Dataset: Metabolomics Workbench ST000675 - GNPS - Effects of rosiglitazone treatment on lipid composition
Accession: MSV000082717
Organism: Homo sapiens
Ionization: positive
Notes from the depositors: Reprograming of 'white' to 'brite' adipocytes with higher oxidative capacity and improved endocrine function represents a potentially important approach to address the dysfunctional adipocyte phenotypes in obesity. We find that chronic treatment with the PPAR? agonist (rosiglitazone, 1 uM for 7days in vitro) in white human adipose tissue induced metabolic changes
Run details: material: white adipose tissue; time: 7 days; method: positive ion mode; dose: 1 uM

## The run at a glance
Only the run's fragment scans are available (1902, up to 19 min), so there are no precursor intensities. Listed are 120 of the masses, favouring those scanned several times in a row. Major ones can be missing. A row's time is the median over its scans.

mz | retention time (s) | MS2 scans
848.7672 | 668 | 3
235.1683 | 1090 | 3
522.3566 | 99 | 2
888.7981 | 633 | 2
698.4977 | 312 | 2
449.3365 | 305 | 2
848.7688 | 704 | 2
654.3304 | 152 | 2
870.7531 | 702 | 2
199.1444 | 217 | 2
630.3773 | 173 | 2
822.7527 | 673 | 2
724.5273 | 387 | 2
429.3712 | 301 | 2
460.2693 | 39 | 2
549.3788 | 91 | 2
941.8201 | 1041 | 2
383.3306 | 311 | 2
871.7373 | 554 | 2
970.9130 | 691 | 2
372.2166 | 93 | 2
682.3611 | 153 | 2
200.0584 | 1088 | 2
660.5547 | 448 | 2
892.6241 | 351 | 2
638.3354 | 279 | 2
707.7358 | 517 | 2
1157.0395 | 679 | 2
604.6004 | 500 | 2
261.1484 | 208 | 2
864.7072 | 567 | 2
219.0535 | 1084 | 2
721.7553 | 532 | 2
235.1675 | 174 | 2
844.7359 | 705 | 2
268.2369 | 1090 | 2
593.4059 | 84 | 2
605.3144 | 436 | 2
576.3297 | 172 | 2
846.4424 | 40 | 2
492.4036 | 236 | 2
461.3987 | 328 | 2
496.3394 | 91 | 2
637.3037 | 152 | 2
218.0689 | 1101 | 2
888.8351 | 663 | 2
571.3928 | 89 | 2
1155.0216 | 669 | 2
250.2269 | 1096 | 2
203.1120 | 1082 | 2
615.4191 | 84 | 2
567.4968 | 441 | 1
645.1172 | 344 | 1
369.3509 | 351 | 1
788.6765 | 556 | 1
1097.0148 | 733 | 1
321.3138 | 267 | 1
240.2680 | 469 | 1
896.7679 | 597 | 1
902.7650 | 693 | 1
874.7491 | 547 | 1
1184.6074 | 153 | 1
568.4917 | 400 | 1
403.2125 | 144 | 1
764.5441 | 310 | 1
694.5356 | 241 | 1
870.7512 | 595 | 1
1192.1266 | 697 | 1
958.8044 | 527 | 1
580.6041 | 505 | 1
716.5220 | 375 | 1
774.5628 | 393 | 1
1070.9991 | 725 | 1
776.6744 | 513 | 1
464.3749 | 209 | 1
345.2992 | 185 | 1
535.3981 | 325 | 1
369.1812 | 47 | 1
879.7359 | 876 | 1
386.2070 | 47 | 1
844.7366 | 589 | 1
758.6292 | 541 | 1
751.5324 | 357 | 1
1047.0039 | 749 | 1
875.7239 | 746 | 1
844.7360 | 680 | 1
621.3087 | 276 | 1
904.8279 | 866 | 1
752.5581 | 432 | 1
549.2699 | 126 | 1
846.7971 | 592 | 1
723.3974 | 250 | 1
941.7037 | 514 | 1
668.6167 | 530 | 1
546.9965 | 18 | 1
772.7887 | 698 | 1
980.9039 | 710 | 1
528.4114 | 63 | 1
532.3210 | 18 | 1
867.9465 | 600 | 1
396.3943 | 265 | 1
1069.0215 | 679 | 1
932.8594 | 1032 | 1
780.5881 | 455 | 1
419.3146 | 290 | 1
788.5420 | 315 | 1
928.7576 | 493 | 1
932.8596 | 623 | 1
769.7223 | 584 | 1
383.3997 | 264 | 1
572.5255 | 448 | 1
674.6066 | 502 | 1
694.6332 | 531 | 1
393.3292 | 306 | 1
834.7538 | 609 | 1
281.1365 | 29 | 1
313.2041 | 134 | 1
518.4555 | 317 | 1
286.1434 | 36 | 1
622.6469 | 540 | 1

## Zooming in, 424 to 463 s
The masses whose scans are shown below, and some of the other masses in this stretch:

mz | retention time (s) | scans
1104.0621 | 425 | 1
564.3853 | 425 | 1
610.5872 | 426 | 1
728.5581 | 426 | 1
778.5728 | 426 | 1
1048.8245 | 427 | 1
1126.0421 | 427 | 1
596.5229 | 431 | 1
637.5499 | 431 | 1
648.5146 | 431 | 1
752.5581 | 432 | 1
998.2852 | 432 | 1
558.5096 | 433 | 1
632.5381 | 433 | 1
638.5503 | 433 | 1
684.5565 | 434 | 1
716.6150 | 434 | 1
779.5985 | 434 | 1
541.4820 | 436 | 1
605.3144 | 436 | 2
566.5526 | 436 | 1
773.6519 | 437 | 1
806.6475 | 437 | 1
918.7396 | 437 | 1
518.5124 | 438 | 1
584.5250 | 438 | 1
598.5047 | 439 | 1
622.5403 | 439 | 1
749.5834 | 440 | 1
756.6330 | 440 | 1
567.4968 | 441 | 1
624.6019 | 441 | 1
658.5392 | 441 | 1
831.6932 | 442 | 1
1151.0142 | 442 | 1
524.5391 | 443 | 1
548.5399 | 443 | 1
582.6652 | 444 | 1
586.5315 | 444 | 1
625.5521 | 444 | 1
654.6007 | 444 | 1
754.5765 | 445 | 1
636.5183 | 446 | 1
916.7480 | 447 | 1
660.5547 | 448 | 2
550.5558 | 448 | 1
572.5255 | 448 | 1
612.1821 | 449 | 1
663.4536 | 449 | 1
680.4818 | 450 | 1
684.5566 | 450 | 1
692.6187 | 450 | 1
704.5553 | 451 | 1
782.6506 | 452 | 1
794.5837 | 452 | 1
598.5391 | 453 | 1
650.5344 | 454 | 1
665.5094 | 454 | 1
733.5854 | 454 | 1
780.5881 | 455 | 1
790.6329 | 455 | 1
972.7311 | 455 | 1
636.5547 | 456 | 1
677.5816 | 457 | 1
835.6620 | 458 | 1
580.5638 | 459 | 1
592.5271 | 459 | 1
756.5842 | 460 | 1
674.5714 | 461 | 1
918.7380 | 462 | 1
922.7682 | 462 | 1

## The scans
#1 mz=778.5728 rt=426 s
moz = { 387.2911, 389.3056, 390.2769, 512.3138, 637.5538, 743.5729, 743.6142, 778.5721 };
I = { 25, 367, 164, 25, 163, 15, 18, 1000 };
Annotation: C45H81NO7P+; most likely C45H80NO7P as [M+H]+. No structure assigned. (p = 0.98) Class: Glycerophospholipids.

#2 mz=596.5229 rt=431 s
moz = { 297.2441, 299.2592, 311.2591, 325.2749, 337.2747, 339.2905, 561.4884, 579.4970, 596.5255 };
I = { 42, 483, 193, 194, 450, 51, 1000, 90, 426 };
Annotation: [M+NH4]+ of DG 33:2, C36H66O5 (rule-based lipid annotation).

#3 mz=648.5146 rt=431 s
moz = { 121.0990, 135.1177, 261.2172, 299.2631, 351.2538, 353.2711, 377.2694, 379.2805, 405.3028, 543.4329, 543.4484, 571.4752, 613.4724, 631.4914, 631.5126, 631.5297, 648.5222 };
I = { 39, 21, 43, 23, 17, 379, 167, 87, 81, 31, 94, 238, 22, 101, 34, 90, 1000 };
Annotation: The ion is C39H70NO6+. (p = 0.97) Class: Glycerolipids.

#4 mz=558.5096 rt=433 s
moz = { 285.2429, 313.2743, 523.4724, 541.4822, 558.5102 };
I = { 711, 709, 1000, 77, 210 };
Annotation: [M+NH4]+ of DG 14:0_16:0, C33H64O5 (rule-based lipid annotation).

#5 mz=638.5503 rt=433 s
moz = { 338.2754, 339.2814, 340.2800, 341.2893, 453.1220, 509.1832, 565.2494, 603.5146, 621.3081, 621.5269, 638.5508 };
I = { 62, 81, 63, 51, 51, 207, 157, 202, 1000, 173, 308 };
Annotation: Precursor loses NH3 to 621.5269, H2O + NH3 to 603.5146. No formula scored well. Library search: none.

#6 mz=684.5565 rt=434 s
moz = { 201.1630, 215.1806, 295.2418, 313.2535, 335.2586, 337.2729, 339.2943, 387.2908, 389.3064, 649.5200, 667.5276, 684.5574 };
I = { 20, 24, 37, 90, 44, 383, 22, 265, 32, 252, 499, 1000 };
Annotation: The fragments point to diacylglycerol: DG 18:2_22:5, C43H70O5, [M+NH4]+.

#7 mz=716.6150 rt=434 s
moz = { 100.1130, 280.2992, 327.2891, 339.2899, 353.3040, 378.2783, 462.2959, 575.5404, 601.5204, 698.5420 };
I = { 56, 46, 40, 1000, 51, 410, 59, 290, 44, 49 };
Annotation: Small ions: 100.1130 C6H14N+. Tentative formulas, best first: C45H82NO5+, score 0.51. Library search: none.

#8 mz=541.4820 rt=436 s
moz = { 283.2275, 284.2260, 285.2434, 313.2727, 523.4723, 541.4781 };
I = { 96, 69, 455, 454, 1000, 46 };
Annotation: Elutes with scan 4, and the two masses fit one molecule, C33H64O5, as [M+NH4]+ there and [M+H]+ here. That would make the ion C33H65O5+.

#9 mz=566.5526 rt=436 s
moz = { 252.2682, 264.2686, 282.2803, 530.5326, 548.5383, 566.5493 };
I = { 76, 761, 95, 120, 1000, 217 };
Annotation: Level 3: Cer 18:1;O2/18:0 | C36H71NO3 | [M+H]+.

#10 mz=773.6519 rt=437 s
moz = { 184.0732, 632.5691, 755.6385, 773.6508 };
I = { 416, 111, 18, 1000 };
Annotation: sphingomyelin; SM 39:1;O2; C44H89N2O6P; [M+H]+. Sum composition; the individual chains are not resolved.

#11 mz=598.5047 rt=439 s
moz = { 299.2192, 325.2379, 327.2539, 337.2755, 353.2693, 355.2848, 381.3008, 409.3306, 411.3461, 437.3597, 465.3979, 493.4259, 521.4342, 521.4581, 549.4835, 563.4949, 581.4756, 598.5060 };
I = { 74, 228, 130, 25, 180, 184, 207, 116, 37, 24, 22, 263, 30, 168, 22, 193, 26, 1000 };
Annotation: The ion is C35H68NO6+. (p = 0.95) Class: Glycerolipids.

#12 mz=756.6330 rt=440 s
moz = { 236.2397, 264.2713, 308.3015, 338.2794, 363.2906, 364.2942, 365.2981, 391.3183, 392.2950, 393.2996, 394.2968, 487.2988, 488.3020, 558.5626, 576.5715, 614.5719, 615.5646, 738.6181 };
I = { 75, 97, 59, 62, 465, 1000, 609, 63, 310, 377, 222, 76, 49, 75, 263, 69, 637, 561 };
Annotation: Precursor loses C6H12O6 to 576.5715. The ion is C44H86NO8+. This scan alone may not settle the call.

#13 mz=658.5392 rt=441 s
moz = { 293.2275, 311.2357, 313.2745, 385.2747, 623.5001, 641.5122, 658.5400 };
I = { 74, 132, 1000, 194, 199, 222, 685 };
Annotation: diacylglycerol; DG 16:0_22:6; C41H68O5; [M+NH4]+. Chain lengths come from the fragments; sn-positions and double-bond positions are open.

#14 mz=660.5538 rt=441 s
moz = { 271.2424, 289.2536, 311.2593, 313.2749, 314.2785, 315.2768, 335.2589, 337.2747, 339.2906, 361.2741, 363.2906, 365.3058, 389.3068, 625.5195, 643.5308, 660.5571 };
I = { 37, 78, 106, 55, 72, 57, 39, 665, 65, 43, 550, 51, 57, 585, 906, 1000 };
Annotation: [M+NH4]+ of DG 18:2_20:3, C41H70O5 (rule-based lipid annotation).

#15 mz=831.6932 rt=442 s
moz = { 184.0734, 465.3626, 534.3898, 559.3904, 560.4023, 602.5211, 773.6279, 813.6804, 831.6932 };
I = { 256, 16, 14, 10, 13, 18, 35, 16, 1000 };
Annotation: Tentatively the lipid SM 42:1;O3 (C47H95N2O7P, [M+H]+). This scan alone may not settle the call. (p = 0.66)

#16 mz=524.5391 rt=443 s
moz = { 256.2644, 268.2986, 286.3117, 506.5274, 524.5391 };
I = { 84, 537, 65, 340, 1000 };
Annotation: C34H70NO2+; most likely C34H69NO2 as [M+H]+. No structure assigned. (p = 0.99)

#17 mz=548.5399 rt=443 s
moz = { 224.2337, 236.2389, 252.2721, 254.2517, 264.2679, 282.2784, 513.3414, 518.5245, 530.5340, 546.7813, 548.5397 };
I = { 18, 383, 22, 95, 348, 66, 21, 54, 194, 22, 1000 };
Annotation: ceramide; Cer 36:1;O2; C36H71NO3; [M+H-H2O]+.

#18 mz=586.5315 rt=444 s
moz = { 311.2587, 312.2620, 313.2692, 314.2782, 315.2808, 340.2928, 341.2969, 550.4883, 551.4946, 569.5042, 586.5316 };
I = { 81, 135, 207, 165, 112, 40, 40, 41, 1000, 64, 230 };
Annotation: Precursor loses H2O + NH3 to 551.4946. Ion formula probably C35H70NO5+. What was isolated is the M+2 isotope of that ion. (p = 0.59)

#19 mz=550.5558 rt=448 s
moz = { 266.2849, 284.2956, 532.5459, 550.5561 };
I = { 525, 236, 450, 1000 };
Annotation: Precursor loses H2O to 532.5459. C36H72NO2+; most likely C36H71NO2 as [M+H]+. No structure assigned. (p = 0.77).
Candidates for C36H71NO2 [M+H]+, with the chance of each:
N-[(E,2S,3R)-3-hydroxyoctadec-4-en-2-yl]octadecanamide, CCCCCCCCCCCCCC=CC(O)C(C)NC(=O)CCCCCCCCCCCCCCCCC (0.06)
none of these (0.94)

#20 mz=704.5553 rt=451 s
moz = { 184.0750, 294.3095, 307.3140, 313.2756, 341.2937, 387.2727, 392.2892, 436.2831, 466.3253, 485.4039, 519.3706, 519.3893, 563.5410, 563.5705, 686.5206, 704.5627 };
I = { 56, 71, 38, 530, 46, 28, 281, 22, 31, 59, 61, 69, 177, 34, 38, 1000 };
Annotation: The ion is C39H79NO7P+. (p = 1.00) Class: Glycerophospholipids.

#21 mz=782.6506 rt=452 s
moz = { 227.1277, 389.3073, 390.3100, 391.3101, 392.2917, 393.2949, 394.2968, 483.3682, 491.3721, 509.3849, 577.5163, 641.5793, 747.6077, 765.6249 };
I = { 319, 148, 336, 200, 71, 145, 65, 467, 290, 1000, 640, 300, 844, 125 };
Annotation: The ion is C46H88NO8+. (p = 0.97) Class: Glycerolipids.

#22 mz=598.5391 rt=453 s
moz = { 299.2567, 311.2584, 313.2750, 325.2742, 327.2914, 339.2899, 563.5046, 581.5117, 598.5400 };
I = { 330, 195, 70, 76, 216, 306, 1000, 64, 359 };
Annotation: diacylglycerol; DG 33:1; C36H68O5; [M+NH4]+. Only the total of carbons and double bonds is known.

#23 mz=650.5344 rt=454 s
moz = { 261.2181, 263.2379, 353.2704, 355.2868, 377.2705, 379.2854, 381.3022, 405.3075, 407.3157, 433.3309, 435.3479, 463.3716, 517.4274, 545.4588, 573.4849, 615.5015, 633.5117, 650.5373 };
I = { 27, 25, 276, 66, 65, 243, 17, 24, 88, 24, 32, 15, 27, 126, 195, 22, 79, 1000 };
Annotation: C39H72NO6+; most likely C39H68O6 as [M+NH4]+. No structure assigned. (p = 0.94) Class: Glycerolipids.

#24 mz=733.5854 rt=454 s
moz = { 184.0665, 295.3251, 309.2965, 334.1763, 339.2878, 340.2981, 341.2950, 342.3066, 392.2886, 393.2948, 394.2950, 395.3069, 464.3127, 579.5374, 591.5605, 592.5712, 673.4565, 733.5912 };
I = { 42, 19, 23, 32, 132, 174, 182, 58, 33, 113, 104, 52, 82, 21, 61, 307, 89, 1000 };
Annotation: Precursor loses C2H8NO4P to 592.5712. Tentative formulas, best first: C40H82N2O7P+, score 0.16. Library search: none.

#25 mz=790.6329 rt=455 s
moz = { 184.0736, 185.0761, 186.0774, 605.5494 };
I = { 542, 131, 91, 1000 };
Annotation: Level 3: PC 36:0 | C44H88NO8P | [M+H]+. Sum composition; the individual chains are not resolved.

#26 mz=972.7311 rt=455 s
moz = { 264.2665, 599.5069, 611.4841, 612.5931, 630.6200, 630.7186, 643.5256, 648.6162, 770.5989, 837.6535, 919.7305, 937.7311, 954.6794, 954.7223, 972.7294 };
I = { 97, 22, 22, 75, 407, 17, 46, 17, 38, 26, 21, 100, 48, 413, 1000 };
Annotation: Precursor loses H2O to 954.7223. Tentatively the lipid Hex2Cer 42:2;O2 (C54H101NO13, [M+H]+). (p = 0.54)

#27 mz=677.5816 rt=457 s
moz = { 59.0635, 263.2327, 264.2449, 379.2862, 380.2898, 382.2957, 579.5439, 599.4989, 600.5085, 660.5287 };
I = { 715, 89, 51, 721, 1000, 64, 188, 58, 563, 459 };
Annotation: The ion is C41H77N2O5+. Another ion of the same compound would help confirm this.

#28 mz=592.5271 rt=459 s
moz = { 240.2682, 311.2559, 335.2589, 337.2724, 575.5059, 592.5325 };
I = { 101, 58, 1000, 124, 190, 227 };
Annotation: Precursor loses NH3 to 575.5059. Ion formula probably C37H70NO4+.

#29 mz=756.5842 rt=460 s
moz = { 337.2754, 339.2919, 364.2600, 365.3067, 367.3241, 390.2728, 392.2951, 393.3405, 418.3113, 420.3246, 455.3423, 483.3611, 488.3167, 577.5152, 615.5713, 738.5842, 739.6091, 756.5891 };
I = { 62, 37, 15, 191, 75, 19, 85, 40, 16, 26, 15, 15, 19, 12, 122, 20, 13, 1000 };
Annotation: [M+H]+ of PE O-38:3, C43H82NO7P. (p = 0.97)

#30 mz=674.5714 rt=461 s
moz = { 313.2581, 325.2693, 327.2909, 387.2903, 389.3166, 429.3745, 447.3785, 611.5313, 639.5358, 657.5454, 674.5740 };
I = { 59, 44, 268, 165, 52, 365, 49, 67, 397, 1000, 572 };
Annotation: [M+NH4]+ of DG 17:0_22:5, C42H72O5 (rule-based lipid annotation). Double-bond positions are not determined.

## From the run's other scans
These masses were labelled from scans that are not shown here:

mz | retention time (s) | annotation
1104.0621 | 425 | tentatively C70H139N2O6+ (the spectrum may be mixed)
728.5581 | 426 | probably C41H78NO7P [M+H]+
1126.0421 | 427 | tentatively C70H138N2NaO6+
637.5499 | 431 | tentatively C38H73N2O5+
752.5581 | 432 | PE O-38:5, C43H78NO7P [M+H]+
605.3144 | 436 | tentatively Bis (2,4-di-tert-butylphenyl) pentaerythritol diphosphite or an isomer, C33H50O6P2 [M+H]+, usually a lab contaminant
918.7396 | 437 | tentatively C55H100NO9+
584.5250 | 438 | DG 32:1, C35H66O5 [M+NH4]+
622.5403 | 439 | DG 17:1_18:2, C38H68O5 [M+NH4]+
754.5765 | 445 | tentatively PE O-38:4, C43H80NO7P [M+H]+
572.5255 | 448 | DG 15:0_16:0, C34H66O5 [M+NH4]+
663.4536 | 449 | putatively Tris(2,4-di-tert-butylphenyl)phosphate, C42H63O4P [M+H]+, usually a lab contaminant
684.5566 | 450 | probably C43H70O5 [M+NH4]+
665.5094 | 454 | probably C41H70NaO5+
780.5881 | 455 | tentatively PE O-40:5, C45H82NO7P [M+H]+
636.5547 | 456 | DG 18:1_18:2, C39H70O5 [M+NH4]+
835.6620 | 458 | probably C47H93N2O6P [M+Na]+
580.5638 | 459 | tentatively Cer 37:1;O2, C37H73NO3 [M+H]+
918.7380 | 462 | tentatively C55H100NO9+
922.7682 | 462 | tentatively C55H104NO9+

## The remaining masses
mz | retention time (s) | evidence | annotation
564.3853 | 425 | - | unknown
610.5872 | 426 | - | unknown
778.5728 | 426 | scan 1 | probably C45H80NO7P [M+H]+
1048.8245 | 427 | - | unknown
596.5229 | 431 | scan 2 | DG 33:2, C36H66O5 [M+NH4]+
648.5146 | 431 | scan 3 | C39H70NO6+
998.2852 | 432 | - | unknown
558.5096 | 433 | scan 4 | DG 14:0_16:0, C33H64O5 [M+NH4]+
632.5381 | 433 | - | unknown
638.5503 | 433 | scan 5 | unknown
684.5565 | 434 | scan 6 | DG 18:2_22:5, C43H70O5 [M+NH4]+
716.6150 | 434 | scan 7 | unknown
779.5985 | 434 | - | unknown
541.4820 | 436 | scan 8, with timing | probably [M+H]+ of the molecule that gives 558.5096 (DG 14:0_16:0)
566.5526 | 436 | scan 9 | Cer 18:1;O2/18:0, C36H71NO3 [M+H]+
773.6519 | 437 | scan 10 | SM 39:1;O2, C44H89N2O6P [M+H]+
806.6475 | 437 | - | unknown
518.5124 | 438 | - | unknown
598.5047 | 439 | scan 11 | C35H68NO6+
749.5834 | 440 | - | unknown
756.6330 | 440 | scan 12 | probably C44H86NO8+
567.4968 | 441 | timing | probably [M+H]+ of the molecule that gives 584.5250 (DG 32:1)
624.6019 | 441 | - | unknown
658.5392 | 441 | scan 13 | DG 16:0_22:6, C41H68O5 [M+NH4]+
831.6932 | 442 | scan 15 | tentatively SM 42:1;O3, C47H95N2O7P [M+H]+
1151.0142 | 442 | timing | probably [2M+NH4]+ of the molecule that gives 584.5250 (DG 32:1)
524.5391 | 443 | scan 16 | probably C34H69NO2 [M+H]+
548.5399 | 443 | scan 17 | Cer 36:1;O2, C36H71NO3 [M+H-H2O]+
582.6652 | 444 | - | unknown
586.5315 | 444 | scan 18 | perhaps an isotope peak of C35H70NO5+
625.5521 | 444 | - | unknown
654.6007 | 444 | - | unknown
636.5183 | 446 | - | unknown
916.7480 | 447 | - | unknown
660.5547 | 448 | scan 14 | DG 18:2_20:3, C41H70O5 [M+NH4]+
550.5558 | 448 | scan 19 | probably C36H71NO2 [M+H]+
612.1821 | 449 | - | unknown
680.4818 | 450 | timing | probably [M+NH4]+ of the molecule that gives 663.4536 (putatively Tris(2,4-di-tert-butylphenyl)phosphate), usually a lab contaminant
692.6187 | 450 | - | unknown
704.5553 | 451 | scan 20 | C39H79NO7P+
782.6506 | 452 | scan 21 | C46H88NO8+
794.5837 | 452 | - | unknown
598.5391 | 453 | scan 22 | DG 33:1, C36H68O5 [M+NH4]+
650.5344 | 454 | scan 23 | probably C39H68O6 [M+NH4]+
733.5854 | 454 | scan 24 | unknown
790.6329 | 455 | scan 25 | PC 36:0, C44H88NO8P [M+H]+
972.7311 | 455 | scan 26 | tentatively Hex2Cer 42:2;O2, C54H101NO13 [M+H]+
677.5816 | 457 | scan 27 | probably C41H77N2O5+
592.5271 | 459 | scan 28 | tentatively C37H70NO4+
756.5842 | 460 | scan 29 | PE O-38:3, C43H82NO7P [M+H]+
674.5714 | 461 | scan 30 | DG 17:0_22:5, C42H72O5 [M+NH4]+

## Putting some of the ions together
- At 433 s, 2 masses probably come from one molecule, DG 14:0_16:0 (C33H64O5): 558.5096 [M+NH4]+ and 541.4820 [M+H]+.
- At 438 s, 3 masses probably come from one molecule, DG 32:1 (C35H66O5): 584.5250 [M+NH4]+, 567.4968 [M+H]+ and 1151.0142 [2M+NH4]+.
- At 449 s, 2 masses probably come from one molecule, putatively Tris(2,4-di-tert-butylphenyl)phosphate (C42H63O4P), usually a lab contaminant: 663.4536 [M+H]+ and 680.4818 [M+NH4]+.